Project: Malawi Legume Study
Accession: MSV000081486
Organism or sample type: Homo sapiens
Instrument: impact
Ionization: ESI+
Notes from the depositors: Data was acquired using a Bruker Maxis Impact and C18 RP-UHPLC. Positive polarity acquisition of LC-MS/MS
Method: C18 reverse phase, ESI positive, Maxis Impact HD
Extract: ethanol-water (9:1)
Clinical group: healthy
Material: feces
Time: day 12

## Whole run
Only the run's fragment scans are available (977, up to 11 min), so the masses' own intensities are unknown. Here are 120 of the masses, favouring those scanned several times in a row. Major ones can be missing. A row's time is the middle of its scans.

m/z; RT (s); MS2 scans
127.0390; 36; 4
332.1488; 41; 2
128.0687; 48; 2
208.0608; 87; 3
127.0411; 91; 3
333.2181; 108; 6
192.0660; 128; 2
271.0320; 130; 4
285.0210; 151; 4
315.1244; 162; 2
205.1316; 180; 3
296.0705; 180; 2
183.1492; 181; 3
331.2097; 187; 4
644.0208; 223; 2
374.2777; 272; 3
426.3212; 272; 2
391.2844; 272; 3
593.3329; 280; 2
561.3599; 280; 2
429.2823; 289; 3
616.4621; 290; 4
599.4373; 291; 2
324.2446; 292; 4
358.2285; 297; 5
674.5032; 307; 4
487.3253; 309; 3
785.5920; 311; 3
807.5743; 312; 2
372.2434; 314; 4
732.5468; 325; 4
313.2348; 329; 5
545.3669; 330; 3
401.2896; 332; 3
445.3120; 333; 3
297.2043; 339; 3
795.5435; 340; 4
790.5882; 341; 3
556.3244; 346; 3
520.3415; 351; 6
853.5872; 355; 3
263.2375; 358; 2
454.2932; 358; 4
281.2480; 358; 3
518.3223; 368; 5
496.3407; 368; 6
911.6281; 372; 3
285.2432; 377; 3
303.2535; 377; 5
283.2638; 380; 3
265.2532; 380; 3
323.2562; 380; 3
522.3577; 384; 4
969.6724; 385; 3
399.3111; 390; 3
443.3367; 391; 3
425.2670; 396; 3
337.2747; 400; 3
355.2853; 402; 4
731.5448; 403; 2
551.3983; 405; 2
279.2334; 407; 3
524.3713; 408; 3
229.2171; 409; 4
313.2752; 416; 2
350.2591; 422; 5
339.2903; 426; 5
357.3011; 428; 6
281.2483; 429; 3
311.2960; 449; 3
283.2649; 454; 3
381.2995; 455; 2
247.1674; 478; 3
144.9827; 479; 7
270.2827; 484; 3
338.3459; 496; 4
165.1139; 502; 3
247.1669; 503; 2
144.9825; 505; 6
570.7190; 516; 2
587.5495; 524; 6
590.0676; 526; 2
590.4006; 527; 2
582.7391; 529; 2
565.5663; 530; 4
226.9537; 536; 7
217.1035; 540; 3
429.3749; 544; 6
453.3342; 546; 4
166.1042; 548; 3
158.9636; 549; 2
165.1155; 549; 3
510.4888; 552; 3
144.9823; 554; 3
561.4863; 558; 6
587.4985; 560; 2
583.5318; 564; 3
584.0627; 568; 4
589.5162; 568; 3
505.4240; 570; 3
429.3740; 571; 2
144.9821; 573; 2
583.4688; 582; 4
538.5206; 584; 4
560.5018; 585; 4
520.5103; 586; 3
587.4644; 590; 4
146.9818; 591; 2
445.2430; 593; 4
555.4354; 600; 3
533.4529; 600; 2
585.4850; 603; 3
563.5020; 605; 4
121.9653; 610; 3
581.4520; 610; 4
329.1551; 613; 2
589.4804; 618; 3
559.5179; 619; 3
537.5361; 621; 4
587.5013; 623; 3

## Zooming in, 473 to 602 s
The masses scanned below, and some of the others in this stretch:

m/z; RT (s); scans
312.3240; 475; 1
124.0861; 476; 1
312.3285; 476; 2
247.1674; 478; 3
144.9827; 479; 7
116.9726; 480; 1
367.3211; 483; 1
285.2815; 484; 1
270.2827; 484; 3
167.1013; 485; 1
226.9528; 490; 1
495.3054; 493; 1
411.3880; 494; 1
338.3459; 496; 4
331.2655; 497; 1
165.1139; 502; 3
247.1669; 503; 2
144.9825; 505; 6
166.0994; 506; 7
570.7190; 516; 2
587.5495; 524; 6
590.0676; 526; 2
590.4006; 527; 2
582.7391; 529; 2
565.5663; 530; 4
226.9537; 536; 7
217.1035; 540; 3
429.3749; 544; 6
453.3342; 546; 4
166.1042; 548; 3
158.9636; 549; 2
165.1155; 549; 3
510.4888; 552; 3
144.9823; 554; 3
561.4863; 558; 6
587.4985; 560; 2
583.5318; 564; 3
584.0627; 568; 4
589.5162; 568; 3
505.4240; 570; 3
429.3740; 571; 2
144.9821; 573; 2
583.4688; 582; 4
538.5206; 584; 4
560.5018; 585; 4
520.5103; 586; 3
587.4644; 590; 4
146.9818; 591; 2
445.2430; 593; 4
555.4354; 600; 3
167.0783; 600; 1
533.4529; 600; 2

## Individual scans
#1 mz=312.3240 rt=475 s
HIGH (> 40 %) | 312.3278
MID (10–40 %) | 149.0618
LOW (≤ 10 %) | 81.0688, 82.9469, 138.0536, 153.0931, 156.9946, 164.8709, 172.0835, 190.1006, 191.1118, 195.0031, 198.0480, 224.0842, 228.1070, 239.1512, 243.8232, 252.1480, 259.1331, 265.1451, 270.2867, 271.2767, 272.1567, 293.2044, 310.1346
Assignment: Tentative composition C20H42NO+. A better scan would help confirm this.

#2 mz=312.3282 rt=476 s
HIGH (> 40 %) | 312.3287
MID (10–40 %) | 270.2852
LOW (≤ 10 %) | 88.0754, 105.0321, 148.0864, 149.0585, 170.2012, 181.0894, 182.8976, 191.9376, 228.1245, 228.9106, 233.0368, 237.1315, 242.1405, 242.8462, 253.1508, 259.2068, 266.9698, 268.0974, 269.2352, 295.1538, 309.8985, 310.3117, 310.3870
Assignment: Tentative composition C20H42NO+. A better scan would help confirm this.

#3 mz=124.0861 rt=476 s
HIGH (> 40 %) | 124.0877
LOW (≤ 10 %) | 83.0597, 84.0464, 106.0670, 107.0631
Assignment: The ion is C6H10N3+. A better scan would help confirm this.

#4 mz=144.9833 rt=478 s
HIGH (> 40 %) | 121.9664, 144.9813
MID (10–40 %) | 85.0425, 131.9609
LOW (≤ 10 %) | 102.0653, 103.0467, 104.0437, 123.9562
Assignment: Tentative composition C5H2N2NaS+. A better scan would help confirm this. Much of the strong signal is not assigned to this ion.

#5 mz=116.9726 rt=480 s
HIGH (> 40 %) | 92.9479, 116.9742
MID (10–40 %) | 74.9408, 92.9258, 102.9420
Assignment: Likely inorganic or metal-containing ion. (p = 0.80)

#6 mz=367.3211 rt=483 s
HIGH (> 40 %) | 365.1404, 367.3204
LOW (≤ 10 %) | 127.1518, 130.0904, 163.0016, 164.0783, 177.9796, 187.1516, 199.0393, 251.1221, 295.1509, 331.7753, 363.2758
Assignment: Tentative composition C21H44NaO3+. A better scan would help confirm this. Much of the strong signal is not assigned to this ion.

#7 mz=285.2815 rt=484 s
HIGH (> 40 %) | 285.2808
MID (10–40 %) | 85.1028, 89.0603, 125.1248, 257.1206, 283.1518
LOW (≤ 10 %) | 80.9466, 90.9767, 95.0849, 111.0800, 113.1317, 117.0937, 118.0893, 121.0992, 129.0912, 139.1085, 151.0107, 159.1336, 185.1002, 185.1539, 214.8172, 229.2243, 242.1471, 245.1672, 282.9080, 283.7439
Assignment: The ion is C18H37O2+. A better scan would help confirm this.

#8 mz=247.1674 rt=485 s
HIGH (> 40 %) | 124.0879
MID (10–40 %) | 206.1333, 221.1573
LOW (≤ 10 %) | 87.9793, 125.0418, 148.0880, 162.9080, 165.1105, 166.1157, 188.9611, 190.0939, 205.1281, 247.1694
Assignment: Tentative composition C12H19N6+. A better scan would help confirm this. (p = 0.88).
Fragment ions:
  247.1694 precursor
  148.0880 C8H10N3+
  124.0879 C6H10N3+

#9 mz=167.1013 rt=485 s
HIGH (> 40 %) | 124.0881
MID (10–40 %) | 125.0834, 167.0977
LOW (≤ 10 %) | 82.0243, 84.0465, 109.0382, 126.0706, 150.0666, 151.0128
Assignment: Ion C8H12N3O+, likely [M+H]+ of C8H11N3O; structure open. What was isolated is the M+1 isotope of that ion. (p = 0.82)

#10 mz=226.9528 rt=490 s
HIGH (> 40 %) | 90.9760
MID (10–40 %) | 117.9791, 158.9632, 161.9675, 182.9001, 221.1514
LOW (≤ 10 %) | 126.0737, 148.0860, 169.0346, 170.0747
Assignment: Likely salt cluster ion. (p = 0.80)

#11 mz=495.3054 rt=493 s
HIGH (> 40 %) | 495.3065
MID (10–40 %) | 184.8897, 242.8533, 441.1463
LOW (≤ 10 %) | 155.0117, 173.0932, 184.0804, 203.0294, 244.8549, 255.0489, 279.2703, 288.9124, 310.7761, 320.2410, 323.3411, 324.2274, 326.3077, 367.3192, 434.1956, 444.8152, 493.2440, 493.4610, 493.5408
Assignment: Tentative composition C29H44NaO5+. Another ion of the same compound would help confirm this.

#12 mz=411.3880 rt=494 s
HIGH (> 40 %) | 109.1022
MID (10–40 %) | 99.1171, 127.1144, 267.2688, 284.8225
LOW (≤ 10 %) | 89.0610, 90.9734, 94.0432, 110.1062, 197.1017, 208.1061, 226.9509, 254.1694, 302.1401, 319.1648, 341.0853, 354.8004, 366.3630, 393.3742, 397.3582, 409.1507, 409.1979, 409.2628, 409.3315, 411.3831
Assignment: Small ions: 109.1022 C8H13+, 99.1171 C7H15+, 89.0610 C4H9O2+.

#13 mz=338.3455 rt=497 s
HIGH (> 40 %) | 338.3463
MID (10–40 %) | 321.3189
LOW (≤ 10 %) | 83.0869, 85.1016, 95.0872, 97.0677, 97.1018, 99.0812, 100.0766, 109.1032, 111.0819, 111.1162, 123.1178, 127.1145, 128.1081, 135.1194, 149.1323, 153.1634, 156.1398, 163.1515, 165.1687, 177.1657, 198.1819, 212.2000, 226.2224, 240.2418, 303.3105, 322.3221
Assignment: Mass differences fit NH3 to 321.3189, H2O + NH3 to 303.3105. Small ions: 156.1398 C9H18NO+, 128.1081 C7H14NO+, 123.1178 C9H15+, 111.1162 C8H15+, 111.0819 C7H11O+, 100.0766 C5H10NO+, 97.1018 C7H13+, 85.1016 C6H13+, 83.0869 C6H11+.

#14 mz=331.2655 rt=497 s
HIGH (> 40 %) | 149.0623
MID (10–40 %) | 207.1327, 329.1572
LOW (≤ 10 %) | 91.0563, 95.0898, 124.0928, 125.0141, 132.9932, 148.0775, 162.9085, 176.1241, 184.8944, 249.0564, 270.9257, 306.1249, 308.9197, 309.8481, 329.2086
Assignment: Tentative composition C22H35O2+. A better scan would help confirm this. Much of the strong signal is not assigned to this ion.

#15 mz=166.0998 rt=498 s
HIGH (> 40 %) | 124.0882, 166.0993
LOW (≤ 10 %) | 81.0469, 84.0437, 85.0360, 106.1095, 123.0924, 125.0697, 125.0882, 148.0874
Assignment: Ion C8H12N3O+, likely [M+H]+ of C8H11N3O; structure open.

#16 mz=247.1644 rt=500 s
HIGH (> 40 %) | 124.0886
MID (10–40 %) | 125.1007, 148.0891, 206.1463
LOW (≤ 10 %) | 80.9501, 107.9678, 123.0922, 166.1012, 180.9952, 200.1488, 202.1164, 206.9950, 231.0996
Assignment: Tentative composition C11H23N2O4+. A better scan would help confirm this. (p = 0.67).
Fragment ions:
  123.0922 C7H11N2+

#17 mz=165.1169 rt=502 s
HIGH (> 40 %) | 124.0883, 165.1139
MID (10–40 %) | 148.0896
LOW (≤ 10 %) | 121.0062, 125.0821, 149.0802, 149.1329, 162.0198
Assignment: Mass differences fit NH3 to 148.0896.

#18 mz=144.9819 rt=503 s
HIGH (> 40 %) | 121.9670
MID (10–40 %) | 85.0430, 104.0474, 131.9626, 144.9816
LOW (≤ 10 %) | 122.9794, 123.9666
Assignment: Tentative composition C5H2N2NaS+. A better scan would help confirm this. Much of the strong signal is not assigned to this ion.

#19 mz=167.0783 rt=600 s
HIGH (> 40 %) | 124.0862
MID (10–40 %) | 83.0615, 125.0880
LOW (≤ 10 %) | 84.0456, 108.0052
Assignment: Small ions: 83.0615 C4H7N2+.

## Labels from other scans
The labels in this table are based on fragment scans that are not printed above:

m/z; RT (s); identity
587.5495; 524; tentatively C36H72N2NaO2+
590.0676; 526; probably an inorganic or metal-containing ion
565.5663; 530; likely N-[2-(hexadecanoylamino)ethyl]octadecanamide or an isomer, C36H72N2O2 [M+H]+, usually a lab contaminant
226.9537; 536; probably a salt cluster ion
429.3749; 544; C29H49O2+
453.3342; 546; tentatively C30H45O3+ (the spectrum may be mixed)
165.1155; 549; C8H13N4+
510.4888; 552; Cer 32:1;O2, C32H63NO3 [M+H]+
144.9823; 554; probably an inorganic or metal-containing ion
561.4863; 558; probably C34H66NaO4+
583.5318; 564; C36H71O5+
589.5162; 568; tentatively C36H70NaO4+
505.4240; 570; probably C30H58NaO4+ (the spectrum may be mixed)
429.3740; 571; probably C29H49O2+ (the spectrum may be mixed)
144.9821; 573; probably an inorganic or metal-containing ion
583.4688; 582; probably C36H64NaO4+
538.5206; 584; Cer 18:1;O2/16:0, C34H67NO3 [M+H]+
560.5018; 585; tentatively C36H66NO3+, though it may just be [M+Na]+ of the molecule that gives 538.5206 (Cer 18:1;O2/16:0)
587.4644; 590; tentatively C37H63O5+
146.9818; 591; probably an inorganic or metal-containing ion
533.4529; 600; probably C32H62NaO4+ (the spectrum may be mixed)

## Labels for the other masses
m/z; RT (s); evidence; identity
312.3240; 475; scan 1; tentatively C20H42NO+
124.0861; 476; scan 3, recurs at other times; probably C6H10N3+ (perhaps background, or a peak's tail)
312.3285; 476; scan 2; tentatively C20H42NO+
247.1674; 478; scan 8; tentatively C12H19N6+
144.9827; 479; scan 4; tentatively C5H2N2NaS+ (the spectrum may be mixed)
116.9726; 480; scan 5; probably an inorganic or metal-containing ion
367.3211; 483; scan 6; tentatively C21H44NaO3+ (the spectrum may be mixed)
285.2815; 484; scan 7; probably C18H37O2+
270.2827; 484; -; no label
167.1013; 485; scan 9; perhaps an isotope peak of C8H12N3O+
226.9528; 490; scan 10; probably a salt cluster ion
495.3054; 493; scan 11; tentatively C29H44NaO5+
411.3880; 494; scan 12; no label
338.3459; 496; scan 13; no label
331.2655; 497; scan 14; tentatively C22H35O2+ (the spectrum may be mixed)
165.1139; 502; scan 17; no label
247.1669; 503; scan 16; tentatively C11H23N2O4+
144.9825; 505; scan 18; tentatively C5H2N2NaS+ (the spectrum may be mixed)
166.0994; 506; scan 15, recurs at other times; probably C8H11N3O [M+H]+ (perhaps background, or a peak's tail)
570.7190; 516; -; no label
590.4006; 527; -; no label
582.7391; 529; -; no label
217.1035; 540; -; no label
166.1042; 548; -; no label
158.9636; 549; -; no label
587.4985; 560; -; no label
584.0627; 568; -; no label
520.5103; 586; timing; probably [M+H-H2O]+ of the molecule that gives 538.5206 (Cer 18:1;O2/16:0)
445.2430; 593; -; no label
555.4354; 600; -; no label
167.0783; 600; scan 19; no label

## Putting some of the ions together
- At 584 s, 2 masses probably come from one molecule, Cer 18:1;O2/16:0 (C34H67NO3): 538.5206 [M+H]+ and 520.5103 [M+H-H2O]+.